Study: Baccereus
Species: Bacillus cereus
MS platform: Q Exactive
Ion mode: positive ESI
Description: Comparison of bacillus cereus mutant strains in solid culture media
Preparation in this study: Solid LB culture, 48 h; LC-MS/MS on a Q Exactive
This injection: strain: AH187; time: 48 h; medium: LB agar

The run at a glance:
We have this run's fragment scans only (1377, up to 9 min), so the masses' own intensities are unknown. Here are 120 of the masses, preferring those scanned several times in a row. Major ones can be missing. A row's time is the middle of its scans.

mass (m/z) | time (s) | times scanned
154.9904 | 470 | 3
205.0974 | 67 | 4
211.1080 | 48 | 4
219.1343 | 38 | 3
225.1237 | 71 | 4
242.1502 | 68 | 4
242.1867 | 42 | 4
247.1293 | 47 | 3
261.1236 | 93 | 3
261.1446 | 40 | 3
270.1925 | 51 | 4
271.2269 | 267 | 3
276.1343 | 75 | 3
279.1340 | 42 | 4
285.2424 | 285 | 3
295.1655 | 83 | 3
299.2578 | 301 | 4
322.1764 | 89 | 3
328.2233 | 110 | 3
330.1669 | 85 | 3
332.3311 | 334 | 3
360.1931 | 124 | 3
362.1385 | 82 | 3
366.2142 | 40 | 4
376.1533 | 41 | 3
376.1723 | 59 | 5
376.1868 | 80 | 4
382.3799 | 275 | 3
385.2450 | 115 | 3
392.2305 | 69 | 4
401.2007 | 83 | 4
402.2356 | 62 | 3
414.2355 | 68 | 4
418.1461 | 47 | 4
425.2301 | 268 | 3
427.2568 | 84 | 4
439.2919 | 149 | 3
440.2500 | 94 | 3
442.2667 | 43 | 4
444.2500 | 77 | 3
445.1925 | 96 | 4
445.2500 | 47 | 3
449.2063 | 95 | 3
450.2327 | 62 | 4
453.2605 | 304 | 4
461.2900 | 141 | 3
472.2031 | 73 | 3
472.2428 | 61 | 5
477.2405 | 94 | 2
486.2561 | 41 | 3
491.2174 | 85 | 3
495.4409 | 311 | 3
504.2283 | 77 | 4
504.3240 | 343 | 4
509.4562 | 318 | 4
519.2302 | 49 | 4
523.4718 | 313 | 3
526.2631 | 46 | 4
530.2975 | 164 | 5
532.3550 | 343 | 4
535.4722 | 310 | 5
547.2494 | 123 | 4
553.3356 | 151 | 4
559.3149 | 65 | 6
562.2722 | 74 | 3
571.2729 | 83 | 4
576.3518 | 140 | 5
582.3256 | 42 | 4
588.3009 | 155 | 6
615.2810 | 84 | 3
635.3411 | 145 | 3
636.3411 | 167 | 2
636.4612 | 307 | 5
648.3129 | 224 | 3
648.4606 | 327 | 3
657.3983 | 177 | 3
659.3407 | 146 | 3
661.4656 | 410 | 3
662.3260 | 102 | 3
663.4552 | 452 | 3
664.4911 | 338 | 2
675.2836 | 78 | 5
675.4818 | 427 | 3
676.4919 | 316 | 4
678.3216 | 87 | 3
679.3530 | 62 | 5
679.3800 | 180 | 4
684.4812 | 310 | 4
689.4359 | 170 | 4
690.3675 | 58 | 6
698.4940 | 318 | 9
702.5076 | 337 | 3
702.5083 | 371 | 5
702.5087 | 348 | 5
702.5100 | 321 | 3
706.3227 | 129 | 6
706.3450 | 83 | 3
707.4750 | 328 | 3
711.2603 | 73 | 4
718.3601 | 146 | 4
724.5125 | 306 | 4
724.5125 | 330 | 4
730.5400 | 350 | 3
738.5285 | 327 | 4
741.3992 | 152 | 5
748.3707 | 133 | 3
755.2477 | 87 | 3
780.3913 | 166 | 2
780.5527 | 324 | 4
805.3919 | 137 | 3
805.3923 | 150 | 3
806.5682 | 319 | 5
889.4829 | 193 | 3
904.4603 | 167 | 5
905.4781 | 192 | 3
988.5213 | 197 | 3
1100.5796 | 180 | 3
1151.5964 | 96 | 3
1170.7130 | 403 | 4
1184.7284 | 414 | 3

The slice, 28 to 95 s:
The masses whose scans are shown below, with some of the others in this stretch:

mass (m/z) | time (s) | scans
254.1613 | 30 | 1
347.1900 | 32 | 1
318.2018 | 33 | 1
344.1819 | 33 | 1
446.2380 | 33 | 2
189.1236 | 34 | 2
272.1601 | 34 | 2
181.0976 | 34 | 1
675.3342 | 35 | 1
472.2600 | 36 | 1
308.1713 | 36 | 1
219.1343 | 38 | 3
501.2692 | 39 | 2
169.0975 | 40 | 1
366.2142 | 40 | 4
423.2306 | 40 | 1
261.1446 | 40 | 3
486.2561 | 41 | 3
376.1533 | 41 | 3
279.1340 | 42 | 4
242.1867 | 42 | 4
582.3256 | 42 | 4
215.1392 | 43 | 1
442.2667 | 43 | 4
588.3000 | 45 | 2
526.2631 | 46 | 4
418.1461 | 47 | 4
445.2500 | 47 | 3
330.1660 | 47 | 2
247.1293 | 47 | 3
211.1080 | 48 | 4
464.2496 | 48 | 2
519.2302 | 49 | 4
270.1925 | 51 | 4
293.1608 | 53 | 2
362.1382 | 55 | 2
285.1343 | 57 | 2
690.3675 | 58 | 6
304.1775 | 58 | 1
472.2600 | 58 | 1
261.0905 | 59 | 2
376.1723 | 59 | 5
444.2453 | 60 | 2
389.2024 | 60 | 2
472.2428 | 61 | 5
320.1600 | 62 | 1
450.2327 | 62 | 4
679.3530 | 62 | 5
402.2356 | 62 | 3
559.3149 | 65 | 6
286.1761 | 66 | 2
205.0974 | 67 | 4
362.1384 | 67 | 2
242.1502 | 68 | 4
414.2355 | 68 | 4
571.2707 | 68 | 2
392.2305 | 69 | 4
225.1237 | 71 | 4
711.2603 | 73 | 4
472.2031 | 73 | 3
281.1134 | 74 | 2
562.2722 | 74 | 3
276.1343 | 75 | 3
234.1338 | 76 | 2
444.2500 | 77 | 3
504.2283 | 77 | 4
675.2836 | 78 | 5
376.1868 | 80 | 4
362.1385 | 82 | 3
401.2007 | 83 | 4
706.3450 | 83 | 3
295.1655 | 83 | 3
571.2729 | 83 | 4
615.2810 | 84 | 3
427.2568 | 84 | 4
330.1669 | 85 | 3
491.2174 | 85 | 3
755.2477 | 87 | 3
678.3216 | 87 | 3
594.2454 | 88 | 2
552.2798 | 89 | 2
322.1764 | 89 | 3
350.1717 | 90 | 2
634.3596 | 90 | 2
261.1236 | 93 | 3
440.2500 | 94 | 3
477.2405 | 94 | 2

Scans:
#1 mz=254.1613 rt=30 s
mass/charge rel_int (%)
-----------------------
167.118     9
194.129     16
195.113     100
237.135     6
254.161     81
[M+H]+ of C11H19N5O2; a weak lead is Verpacamide A, NC(N)=NCCCC1NC(=O)C2CCCN2C1=O or something close to it. (p = 0.60). Class: Carboxylic acids and derivatives.
Annotated peaks:
254.161 C11H20N5O2+ precursor
237.135 C11H17N4O2+
195.113 C10H15N2O2+
194.129 C10H16N3O+
167.118 C9H15N2O+

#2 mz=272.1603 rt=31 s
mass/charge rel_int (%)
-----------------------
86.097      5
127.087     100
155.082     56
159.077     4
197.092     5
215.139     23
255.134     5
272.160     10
[M+H]+ of C12H21N3O4; probably Gly-Pro-Val, CC(C)C(NC(=O)C1CCCN1C(=O)CN)C(=O)O or a near isomer. (p = 0.74).
Annotated peaks:
272.160 C12H22N3O4+ precursor
255.134 C12H19N2O4+
215.139 C10H19N2O3+
197.092 C9H13N2O3+
159.077 C6H11N2O3+
155.082 C7H11N2O2+
127.087 C6H11N2O+
86.097 C5H12N+

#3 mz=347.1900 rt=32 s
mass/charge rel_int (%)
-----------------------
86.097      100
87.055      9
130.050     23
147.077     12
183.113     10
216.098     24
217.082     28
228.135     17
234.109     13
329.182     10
Low-mass fragments fit 147.077 C5H11N2O3+, 130.050 C5H8NO3+, 87.055 C3H7N2O+, 86.097 C5H12N+. Often a marker: 86.097 (leucine or isoleucine immonium); isomers are possible.

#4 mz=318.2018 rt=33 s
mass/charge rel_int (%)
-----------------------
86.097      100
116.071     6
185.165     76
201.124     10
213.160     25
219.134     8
[M+H]+ of C14H27N3O5; a weak lead is Ile-Ser-Val, CCC(C)C(N)C(=O)NC(CO)C(=O)NC(C(=O)O)C(C)C or something close to it. (p = 0.51).
Annotated peaks:
219.134 C9H19N2O4+
213.160 C11H21N2O2+
201.124 C9H17N2O3+
185.165 C10H21N2O+
116.071 C5H10NO2+
86.097 C5H12N+

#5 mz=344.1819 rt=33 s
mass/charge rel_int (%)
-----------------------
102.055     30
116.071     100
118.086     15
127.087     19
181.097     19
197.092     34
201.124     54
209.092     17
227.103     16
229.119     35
[M+H]+ of C15H25N3O6; probably Glu-Val-Pro, CC(C)C(NC(=O)C(N)CCC(=O)O)C(=O)N1CCCC1C(=O)O or a near isomer. (p = 0.70). Class: Carboxylic acids and derivatives.
Annotated peaks:
229.119 C10H17N2O4+
227.103 C10H15N2O4+
209.092 C10H13N2O3+
201.124 C9H17N2O3+
197.092 C9H13N2O3+
181.097 C9H13N2O2+
127.087 C6H11N2O+
118.086 C5H12NO2+
116.071 C5H10NO2+
102.055 C4H8NO2+

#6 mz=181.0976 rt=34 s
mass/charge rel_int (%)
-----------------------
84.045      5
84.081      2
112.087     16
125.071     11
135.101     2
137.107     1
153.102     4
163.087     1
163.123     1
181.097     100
The ion is C9H13N2O2+. May be an in-source fragment. (p = 1.00).
Annotated peaks:
181.097 C9H13N2O2+ precursor
163.087 C9H11N2O+
153.102 C8H13N2O+
137.107 C8H13N2+
125.071 C6H9N2O+
84.081 C5H10N+
84.045 C4H6NO+

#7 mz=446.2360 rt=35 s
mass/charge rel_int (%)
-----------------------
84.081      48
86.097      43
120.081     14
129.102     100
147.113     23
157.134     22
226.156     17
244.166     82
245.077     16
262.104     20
Low-mass fragments fit 157.134 C8H17N2O+, 147.113 C6H15N2O2+, 129.102 C6H13N2O+, 120.081 C8H10N+, 86.097 C5H12N+, 84.081 C5H10N+. Often a marker: 86.097 (leucine or isoleucine immonium), 84.081 (lysine or pipecolate immonium); isomers are possible.

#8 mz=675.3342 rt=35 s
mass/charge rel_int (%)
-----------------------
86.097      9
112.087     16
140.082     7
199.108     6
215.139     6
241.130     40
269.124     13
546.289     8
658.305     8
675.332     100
C27H47N8O12+; most likely C27H46N8O12 as [M+H]+. No structure assigned. (p = 0.85).
Possible structures for C27H46N8O12 [M+H]+ (probability):
CCC(C)C(NC(=O)C(CCC(=O)O)NC(=O)C(N)CCCNC(=N)N)C(=O)NC(CCC(=O)O)C(=O)NC(CCC(=O)O)C(=O)O (in silico): 0.09
CC(C)CC(NC(=O)C(CCC(=O)O)NC(=O)C(N)CCCN=C(N)N)C(=O)NC(CCC(=O)O)C(=O)NC(CCC(=O)O)C(=O)O: 0.08
something else: 0.83
Annotated peaks:
675.332 C27H47N8O12+ precursor
658.305 C27H44N7O12+
546.289 C22H40N7O9+
241.130 C10H17N4O3+
215.139 C10H19N2O3+
199.108 C9H15N2O3+
140.082 C6H10N3O+
112.087 C5H10N3+
86.097 C5H12N+

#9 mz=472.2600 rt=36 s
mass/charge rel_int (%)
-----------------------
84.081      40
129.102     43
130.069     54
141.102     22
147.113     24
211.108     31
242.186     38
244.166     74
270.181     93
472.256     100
Low-mass fragments fit 147.113 C6H15N2O2+, 141.102 C7H13N2O+, 129.102 C6H13N2O+, 84.081 C5H10N+. Often a marker: 84.081 (lysine or pipecolate immonium); isomers are possible.

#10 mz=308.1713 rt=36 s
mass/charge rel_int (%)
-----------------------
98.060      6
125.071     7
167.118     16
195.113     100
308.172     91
C14H22N5O3+; most likely C14H21N5O3 as [M+H]+. No structure assigned. (p = 0.80).
Annotated peaks:
308.172 C14H22N5O3+ precursor
195.113 C10H15N2O2+
167.118 C9H15N2O+
125.071 C6H9N2O+
98.060 C5H8NO+

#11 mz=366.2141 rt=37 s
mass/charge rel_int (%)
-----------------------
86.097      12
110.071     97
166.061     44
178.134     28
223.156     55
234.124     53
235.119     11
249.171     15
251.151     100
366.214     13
[M+H]+ of C17H27N5O4; a weak lead is CC(C)CC(N)C(=O)NC(Cc1cnc[nH]1)C(=O)N1CCCC1C(=O)O or something close to it. (p = 0.52).
Possible structures for C17H27N5O4 [M+H]+ (probability):
CC(C)CC(N)C(=O)NC(Cc1cnc[nH]1)C(=O)N1CCCC1C(=O)O: 0.39
CCC(C)C(N)C(=O)NC(Cc1cnc[nH]1)C(=O)N1CCCC1C(=O)O: 0.17
something else: 0.44
Annotated peaks:
366.214 C17H28N5O4+ precursor
251.151 C12H19N4O2+
249.171 C13H21N4O+
235.119 C11H15N4O2+
234.124 C12H16N3O2+
223.156 C11H19N4O+
178.134 C10H16N3+
166.061 C7H8N3O2+
110.071 C5H8N3+
86.097 C5H12N+

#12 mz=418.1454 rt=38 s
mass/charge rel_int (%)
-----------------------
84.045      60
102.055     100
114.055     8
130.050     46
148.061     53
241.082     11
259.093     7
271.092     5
C16H24N3O10+; most likely C16H23N3O10 as [M+H]+. No structure assigned. (p = 0.80).
Annotated peaks:
271.092 C11H15N2O6+
259.093 C10H15N2O6+
241.082 C10H13N2O5+
148.061 C5H10NO4+
130.050 C5H8NO3+
114.055 C5H8NO2+
102.055 C4H8NO2+
84.045 C4H6NO+

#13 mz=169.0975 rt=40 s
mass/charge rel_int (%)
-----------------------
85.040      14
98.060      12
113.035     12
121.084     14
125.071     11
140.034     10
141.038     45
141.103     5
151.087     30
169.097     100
C8H13N2O2+; most likely C8H12N2O2 as [M+H]+. No structure assigned. (p = 0.84).
Annotated peaks:
169.097 C8H13N2O2+ precursor
151.087 C8H11N2O+
141.103 C7H13N2O+
125.071 C6H9N2O+
113.035 C4H5N2O2+
98.060 C5H8NO+
85.040 C3H5N2O+

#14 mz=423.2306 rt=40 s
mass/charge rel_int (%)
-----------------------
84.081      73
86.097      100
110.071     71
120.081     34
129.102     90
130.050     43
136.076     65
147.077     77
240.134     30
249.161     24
Low-mass fragments fit 147.077 C5H11N2O3+, 136.076 C8H10NO+, 130.050 C5H8NO3+, 129.102 C6H13N2O+, 120.081 C8H10N+, 110.071 C5H8N3+, 86.097 C5H12N+, 84.081 C5H10N+. Often a marker: 136.076 (tyrosine immonium), 120.081 (phenylalanine immonium), 110.071 (histidine immonium); isomers are possible.

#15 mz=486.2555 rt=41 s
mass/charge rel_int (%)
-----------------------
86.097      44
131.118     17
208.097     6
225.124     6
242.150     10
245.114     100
Ion formula probably C21H36N5O8+. (p = 0.82).
Annotated peaks:
245.114 C10H17N2O5+
242.150 C11H20N3O3+
225.124 C11H17N2O3+
208.097 C11H14NO3+
131.118 C6H15N2O+
86.097 C5H12N+

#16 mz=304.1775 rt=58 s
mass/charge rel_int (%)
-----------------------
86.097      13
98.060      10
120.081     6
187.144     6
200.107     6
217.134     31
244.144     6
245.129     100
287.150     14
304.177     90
[M+H]+ of C15H21N5O2; probably N=C(N)NCCCC1NC(=O)C(Cc2ccccc2)NC1=O or a near isomer. (p = 0.71). Class: Carboxylic acids and derivatives.
Annotated peaks:
304.177 C15H22N5O2+ precursor
287.150 C15H19N4O2+
245.129 C14H17N2O2+
244.144 C14H18N3O+
217.134 C13H17N2O+
200.107 C13H14NO+
187.144 C9H19N2O2+
120.081 C8H10N+
98.060 C5H8NO+
86.097 C5H12N+

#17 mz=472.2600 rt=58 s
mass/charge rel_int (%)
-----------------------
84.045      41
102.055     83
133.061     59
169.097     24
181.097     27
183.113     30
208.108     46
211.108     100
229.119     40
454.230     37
Low-mass fragments fit 169.097 C8H13N2O2+, 102.055 C4H8NO2+, 84.045 C4H6NO+. Often a marker: 84.045 (glutamate or glutamine fragment); isomers are possible. Ranked ion formulas (unconfirmed): C29H34N3O3+, score 0.23.

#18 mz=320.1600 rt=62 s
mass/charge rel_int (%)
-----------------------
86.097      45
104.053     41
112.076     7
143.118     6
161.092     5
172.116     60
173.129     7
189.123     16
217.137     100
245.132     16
Low-mass fragments fit 173.129 C8H17N2O2+, 161.092 C6H13N2O3+, 143.118 C7H15N2O+, 112.076 C6H10NO+, 86.097 C5H12N+. Often a marker: 86.097 (leucine or isoleucine immonium); isomers are possible.

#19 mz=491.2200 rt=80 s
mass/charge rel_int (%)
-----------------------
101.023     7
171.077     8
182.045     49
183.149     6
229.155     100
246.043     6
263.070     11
The ion is C20H35N4O8S+. (p = 1.00). Class: Polypeptides.
Annotated peaks:
246.043 C9H12NO5S+
229.155 C11H21N2O3+
183.149 C10H19N2O+
182.045 C8H8NO4+
171.077 C7H11N2O3+
101.023 C4H5O3+

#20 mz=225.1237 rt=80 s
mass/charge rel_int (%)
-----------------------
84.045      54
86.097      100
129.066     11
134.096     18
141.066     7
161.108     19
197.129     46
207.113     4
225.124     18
The ion is C11H17N2O3+. (p = 1.00).
Annotated peaks:
225.124 C11H17N2O3+ precursor
207.113 C11H15N2O2+
197.129 C10H17N2O2+
161.108 C10H13N2+
141.066 C6H9N2O2+
134.096 C9H12N+
129.066 C5H9N2O2+
86.097 C5H12N+
84.045 C4H6NO+

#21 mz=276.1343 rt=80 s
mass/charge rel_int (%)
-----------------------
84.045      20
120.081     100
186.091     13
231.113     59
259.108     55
The ion is C14H18N3O3+. (p = 1.00).
Annotated peaks:
259.108 C14H15N2O3+
231.113 C13H15N2O2+
186.091 C12H12NO+
120.081 C8H10N+
84.045 C4H6NO+

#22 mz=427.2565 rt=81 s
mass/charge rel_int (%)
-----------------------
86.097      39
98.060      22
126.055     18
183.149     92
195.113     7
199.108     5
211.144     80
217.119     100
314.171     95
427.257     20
C20H35N4O6+; most likely C20H34N4O6 as [M+H]+. No structure assigned. (p = 1.00).
Possible structures for C20H34N4O6 [M+H]+ (probability):
CC(C)CC(N)C(=O)N1CCCC1C(=O)N1CCCC1C(=O)NC(C(=O)O)C(C)O (in silico): 0.12
CCC(C)C(N)C(=O)N1CCCC1C(=O)N1CCCC1C(=O)NC(C(=O)O)C(C)O (in silico): 0.08
something else: 0.80
Annotated peaks:
427.257 C20H35N4O6+ precursor
314.171 C14H24N3O5+
217.119 C9H17N2O4+
211.144 C11H19N2O2+
199.108 C9H15N2O3+
195.113 C10H15N2O2+
183.149 C10H19N2O+
126.055 C6H8NO2+
98.060 C5H8NO+
86.097 C5H12N+

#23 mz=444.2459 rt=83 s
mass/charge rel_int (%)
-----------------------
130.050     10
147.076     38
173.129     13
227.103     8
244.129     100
C19H34N5O7+; most likely C19H33N5O7 as [M+H]+. No structure assigned. (p = 0.99).
Possible structures for C19H33N5O7 [M+H]+ (probability):
CCC(C)C(NC(=O)C(N)CO)C(=O)N1CCCC1C(=O)NC(CCC(N)=O)C(=O)O (in silico): 0.13
CC(C)CC(NC(=O)C(N)CO)C(=O)N1CCCC1C(=O)NC(CCC(N)=O)C(=O)O (in silico): 0.06
something else: 0.81
Annotated peaks:
244.129 C10H18N3O4+
227.103 C10H15N2O4+
173.129 C8H17N2O2+
147.076 C5H11N2O3+
130.050 C5H8NO3+

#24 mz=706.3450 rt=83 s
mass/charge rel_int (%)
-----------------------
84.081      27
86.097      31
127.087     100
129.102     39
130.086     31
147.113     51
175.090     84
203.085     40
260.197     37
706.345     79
C29H52N7O11S+; most likely C29H51N7O11S as [M+H]+. No structure assigned. (p = 0.98).
Annotated peaks:
706.345 C29H52N7O11S+ precursor
260.197 C12H26N3O3+
175.090 C7H15N2OS+
147.113 C6H15N2O2+
130.086 C6H12NO2+
129.102 C6H13N2O+
127.087 C6H11N2O+
86.097 C5H12N+
84.081 C5H10N+

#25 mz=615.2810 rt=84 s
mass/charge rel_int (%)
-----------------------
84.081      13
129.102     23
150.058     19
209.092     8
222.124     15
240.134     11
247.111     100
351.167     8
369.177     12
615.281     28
C26H43N6O9S+; most likely C26H42N6O9S as [M+H]+. No structure assigned. (p = 0.96).
Possible structures for C26H42N6O9S [M+H]+ (probability):
CSCCC(NC(=O)C1CCCN1C(=O)C(CCC(=O)O)NC(=O)C(CCCCN)NC(=O)C1CCC(=O)N1)C(=O)O (in silico): 0.23
something else: 0.77
Annotated peaks:
615.281 C26H43N6O9S+ precursor
369.177 C16H25N4O6+
240.134 C11H18N3O3+
222.124 C11H16N3O2+
209.092 C10H13N2O3+
150.058 C5H12NO2S+
129.102 C6H13N2O+
84.081 C5H10N+

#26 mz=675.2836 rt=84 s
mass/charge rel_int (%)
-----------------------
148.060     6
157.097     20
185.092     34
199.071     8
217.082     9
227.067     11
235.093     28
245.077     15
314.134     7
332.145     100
The ion is C27H43N6O14+. (p = 0.99).
Annotated peaks:
332.145 C13H22N3O7+
314.134 C13H20N3O6+
245.077 C9H13N2O6+
235.093 C8H15N2O6+
227.067 C9H11N2O5+
217.082 C8H13N2O5+
199.071 C8H11N2O4+
185.092 C8H13N2O3+
157.097 C7H13N2O2+
148.060 C5H10NO4+

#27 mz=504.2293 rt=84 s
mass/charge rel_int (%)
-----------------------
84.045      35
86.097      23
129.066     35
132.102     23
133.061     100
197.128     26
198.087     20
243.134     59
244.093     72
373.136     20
C20H34N5O10+; most likely C20H33N5O10 as [M+H]+. No structure assigned. (p = 1.00).
Annotated peaks:
373.136 C14H21N4O8+
244.093 C9H14N3O5+
243.134 C11H19N2O4+
198.087 C8H12N3O3+
197.128 C10H17N2O2+
133.061 C4H9N2O3+
132.102 C6H14NO2+
129.066 C5H9N2O2+
86.097 C5H12N+
84.045 C4H6NO+

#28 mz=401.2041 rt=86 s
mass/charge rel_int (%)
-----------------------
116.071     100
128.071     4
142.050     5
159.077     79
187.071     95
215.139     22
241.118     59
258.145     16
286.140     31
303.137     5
C17H29N4O7+; most likely C17H28N4O7 as [M+H]+. No structure assigned. (p = 0.98). Class: Carboxylic acids and derivatives.
Annotated peaks:
286.140 C12H20N3O5+
258.145 C11H20N3O4+
241.118 C11H17N2O4+
215.139 C10H19N2O3+
187.071 C7H11N2O4+
159.077 C6H11N2O3+
142.050 C6H8NO3+
128.071 C6H10NO2+
116.071 C5H10NO2+

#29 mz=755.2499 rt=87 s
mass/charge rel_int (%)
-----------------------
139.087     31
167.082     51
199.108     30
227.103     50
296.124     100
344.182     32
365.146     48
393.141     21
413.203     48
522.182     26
The ion is best explained as C25H47N4O20S+.
Annotated peaks:
522.182 C21H32NO14+
344.182 C15H26N3O6+
296.124 C13H18N3O5+
227.103 C10H15N2O4+
199.108 C9H15N2O3+
167.082 C8H11N2O2+
139.087 C7H11N2O+

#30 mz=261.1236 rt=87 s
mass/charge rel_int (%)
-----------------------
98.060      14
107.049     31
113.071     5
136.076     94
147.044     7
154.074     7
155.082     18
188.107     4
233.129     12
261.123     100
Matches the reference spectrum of cyclo(tyrosyl-prolyl). Formula C14H16N2O3, ion [M+H]+, structure c1cc(O)ccc1CC1N=C(O)C2CCCN2C1=O.
Annotated peaks:
261.123 C14H17N2O3+ precursor
233.129 C13H17N2O2+
188.107 C12H14NO+
155.082 C7H11N2O2+ (piece *C1N=C(O)C2CCCN2C1=O)
147.044 C9H7O2+
136.076 C8H10NO+ tyrosine immonium
113.071 C5H9N2O+
107.049 C7H7O+ hydroxybenzyl
98.060 C5H8NO+

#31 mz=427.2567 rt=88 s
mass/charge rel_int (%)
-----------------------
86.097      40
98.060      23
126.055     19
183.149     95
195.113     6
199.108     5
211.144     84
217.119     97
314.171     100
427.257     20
C20H35N4O6+; most likely C20H34N4O6 as [M+H]+. No structure assigned. (p = 1.00). Class: Polypeptides.
Possible structures for C20H34N4O6 [M+H]+ (probability):
CC(C)CC(N)C(=O)N1CCCC1C(=O)N1CCCC1C(=O)NC(C(=O)O)C(C)O (in silico): 0.12
CCC(C)C(N)C(=O)N1CCCC1C(=O)N1CCCC1C(=O)NC(C(=O)O)C(C)O (in silico): 0.08
something else: 0.80
Annotated peaks:
427.257 C20H35N4O6+ precursor
314.171 C14H24N3O5+
217.119 C9H17N2O4+
211.144 C11H19N2O2+
199.108 C9H15N2O3+
195.113 C10H15N2O2+
183.149 C10H19N2O+
126.055 C6H8NO2+
98.060 C5H8NO+
86.097 C5H12N+

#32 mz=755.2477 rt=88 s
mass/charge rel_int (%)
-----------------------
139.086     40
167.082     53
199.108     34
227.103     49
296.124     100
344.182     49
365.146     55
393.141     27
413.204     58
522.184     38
Level 4: C25H47N4O20S+.
Annotated peaks:
344.182 C15H26N3O6+
296.124 C13H18N3O5+
227.103 C10H15N2O4+
199.108 C9H15N2O3+
167.082 C8H11N2O2+
139.086 C7H11N2O+

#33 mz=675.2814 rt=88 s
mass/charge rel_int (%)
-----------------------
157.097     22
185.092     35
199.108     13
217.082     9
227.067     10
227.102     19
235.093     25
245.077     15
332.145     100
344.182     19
C27H43N6O14+; most likely C27H42N6O14 as [M+H]+. No structure assigned. (p = 0.94).
Annotated peaks:
344.182 C15H26N3O6+
332.145 C13H22N3O7+
245.077 C9H13N2O6+
235.093 C8H15N2O6+
227.102 C10H15N2O4+
217.082 C8H13N2O5+
199.108 C9H15N2O3+
185.092 C8H13N2O3+
157.097 C7H13N2O2+

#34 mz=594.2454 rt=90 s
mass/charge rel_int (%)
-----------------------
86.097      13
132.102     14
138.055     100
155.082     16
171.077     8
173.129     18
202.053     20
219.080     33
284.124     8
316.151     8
C23H40N5O11S+; most likely C23H39N5O11S as [M+H]+. No structure assigned. (p = 0.93).
Annotated peaks:
316.151 C13H22N3O6+
284.124 C12H18N3O5+
202.053 C8H12NO3S+
173.129 C8H17N2O2+
171.077 C7H11N2O3+
155.082 C7H11N2O2+
138.055 C7H8NO2+
132.102 C6H14NO2+
86.097 C5H12N+

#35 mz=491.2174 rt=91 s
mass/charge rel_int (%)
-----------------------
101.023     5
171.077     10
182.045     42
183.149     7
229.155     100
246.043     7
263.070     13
The ion is C20H35N4O8S+. (p = 1.00).
Annotated peaks:
246.043 C9H12NO5S+
229.155 C11H21N2O3+
183.149 C10H19N2O+
182.045 C8H8NO4+
171.077 C7H11N2O3+
101.023 C4H5O3+

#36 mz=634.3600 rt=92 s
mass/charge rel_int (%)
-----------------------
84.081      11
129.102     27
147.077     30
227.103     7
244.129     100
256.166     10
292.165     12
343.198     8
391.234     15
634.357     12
C30H48N7O8+; most likely C30H47N7O8 as [M+H]+. No structure assigned. (p = 0.99). Class: Carboxylic acids and derivatives.
Possible structures for C30H47N7O8 [M+H]+ (probability):
CC(C)C(NC(=O)C(CCCCN)NC(=O)C(N)Cc1ccc(O)cc1)C(=O)N1CCCC1C(=O)NC(CCC(N)=O)C(=O)O (in silico): 0.21
CC(C)C(NC(=O)C(Cc1ccc(O)cc1)NC(=O)C(N)CCCCN)C(=O)N1CCCC1C(=O)NC(CCC(N)=O)C(=O)O (in silico): 0.04
something else: 0.75
Annotated peaks:
634.357 C30H48N7O8+ precursor
343.198 C15H27N4O5+
292.165 C15H22N3O3+
256.166 C12H22N3O3+
244.129 C10H18N3O4+
227.103 C10H15N2O4+
147.077 C5H11N2O3+
129.102 C6H13N2O+
84.081 C5H10N+

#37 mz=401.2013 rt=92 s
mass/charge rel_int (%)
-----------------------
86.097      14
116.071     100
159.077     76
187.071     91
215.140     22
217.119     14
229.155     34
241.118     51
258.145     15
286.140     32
C17H29N4O7+; most likely C17H28N4O7 as [M+H]+. No structure assigned. (p = 0.95).
Annotated peaks:
286.140 C12H20N3O5+
258.145 C11H20N3O4+
241.118 C11H17N2O4+
229.155 C11H21N2O3+
217.119 C9H17N2O4+
215.140 C10H19N2O3+
187.071 C7H11N2O4+
159.077 C6H11N2O3+
116.071 C5H10NO2+
86.097 C5H12N+

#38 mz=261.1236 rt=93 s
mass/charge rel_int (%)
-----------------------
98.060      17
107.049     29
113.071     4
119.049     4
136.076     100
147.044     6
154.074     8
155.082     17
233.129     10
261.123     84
Level 2: cyclo(tyrosyl-prolyl) | C14H16N2O3 | [M+H]+ | C1CCC2C(O)=NC(Cc3ccc(O)cc3)C(=O)N12.
Annotated peaks:
261.123 C14H17N2O3+ precursor
233.129 C13H17N2O2+
155.082 C7H11N2O2+ (piece *C1N=C(O)C2CCCN2C1=O)
147.044 C9H7O2+
136.076 C8H10NO+ tyrosine immonium
119.049 C8H7O+
113.071 C5H9N2O+
107.049 C7H7O+ hydroxybenzyl
98.060 C5H8NO+

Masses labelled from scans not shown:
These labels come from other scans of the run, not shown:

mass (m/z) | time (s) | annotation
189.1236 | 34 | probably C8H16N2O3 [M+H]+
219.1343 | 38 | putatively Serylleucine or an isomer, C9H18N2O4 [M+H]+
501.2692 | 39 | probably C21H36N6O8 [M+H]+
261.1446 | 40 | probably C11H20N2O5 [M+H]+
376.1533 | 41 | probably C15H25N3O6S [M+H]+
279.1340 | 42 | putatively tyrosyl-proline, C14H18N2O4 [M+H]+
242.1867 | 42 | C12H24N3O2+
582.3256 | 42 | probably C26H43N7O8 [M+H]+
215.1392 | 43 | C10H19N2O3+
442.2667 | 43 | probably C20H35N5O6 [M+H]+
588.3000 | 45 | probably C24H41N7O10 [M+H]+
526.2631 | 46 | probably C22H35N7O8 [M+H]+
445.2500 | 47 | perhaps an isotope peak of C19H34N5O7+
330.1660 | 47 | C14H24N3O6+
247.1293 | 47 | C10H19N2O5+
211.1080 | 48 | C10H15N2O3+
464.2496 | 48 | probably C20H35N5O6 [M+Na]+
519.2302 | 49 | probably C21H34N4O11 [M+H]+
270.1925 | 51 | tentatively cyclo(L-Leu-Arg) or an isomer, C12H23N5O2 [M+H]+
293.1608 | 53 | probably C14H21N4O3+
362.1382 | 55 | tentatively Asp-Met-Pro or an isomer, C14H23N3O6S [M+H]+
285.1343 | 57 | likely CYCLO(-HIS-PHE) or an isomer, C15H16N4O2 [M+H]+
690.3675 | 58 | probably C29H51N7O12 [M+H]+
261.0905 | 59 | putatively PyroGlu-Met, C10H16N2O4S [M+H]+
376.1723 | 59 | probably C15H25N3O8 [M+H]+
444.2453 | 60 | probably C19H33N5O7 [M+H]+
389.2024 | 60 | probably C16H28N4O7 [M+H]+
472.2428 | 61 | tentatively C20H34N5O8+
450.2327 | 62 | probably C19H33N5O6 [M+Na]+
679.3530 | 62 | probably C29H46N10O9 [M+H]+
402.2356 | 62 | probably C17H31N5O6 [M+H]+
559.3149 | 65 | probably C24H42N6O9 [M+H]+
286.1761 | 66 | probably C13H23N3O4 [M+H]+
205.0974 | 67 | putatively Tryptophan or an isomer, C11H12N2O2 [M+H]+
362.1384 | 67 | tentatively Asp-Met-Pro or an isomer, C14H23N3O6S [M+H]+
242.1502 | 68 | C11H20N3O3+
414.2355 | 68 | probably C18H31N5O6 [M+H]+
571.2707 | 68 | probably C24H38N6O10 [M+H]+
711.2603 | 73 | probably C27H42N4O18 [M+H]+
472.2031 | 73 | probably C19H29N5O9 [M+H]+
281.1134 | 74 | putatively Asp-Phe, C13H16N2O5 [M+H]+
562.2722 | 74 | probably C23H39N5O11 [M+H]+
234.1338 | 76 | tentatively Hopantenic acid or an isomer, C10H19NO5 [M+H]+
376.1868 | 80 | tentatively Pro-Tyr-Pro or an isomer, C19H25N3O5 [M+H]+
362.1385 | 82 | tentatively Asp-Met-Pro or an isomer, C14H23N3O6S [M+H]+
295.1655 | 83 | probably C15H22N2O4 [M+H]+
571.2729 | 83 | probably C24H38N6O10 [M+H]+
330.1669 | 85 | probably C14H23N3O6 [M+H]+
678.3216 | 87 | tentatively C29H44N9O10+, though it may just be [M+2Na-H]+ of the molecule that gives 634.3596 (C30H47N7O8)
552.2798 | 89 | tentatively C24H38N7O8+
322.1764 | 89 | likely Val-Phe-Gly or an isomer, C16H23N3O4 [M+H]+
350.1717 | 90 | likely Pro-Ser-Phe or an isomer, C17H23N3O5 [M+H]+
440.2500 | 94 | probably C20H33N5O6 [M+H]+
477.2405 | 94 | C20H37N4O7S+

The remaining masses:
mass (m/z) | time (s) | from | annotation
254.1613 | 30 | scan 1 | tentatively Verpacamide A or an isomer, C11H19N5O2 [M+H]+
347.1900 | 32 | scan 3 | no label
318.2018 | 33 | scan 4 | tentatively Ile-Ser-Val or an isomer, C14H27N3O5 [M+H]+
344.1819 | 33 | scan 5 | likely Glu-Val-Pro or an isomer, C15H25N3O6 [M+H]+
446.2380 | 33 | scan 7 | no label
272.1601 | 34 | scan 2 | likely Gly-Pro-Val or an isomer, C12H21N3O4 [M+H]+
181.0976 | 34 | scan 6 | C9H13N2O2+
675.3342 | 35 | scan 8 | probably C27H46N8O12 [M+H]+
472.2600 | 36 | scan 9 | no label
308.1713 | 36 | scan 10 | probably C14H21N5O3 [M+H]+
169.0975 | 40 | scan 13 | probably C8H12N2O2 [M+H]+
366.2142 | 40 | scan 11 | tentatively CC(C)CC(N)C(=O)NC(Cc1cnc[nH]1)C(=O)N1CCCC1C(=O)O or an isomer, C17H27N5O4 [M+H]+
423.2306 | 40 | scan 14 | no label
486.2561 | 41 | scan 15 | tentatively C21H36N5O8+
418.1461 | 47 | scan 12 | probably C16H23N3O10 [M+H]+
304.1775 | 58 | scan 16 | likely N=C(N)NCCCC1NC(=O)C(Cc2ccccc2)NC1=O or an isomer, C15H21N5O2 [M+H]+
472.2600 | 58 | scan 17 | no label
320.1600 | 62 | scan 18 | no label
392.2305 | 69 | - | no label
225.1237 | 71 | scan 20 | C11H17N2O3+
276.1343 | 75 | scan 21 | C14H18N3O3+
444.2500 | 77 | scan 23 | probably C19H33N5O7 [M+H]+
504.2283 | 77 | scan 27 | probably C20H33N5O10 [M+H]+
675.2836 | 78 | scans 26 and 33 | probably C27H42N6O14 [M+H]+
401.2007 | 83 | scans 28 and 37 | probably C17H28N4O7 [M+H]+
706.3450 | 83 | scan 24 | probably C29H51N7O11S [M+H]+
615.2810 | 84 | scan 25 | probably C26H42N6O9S [M+H]+
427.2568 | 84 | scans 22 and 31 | probably C20H34N4O6 [M+H]+
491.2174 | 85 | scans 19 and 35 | C20H35N4O8S+
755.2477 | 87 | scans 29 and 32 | C25H47N4O20S+
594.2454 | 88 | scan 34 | probably C23H39N5O11S [M+H]+
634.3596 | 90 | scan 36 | probably C30H47N7O8 [M+H]+
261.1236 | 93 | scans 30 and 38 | putatively cyclo(tyrosyl-prolyl), C14H16N2O3 [M+H]+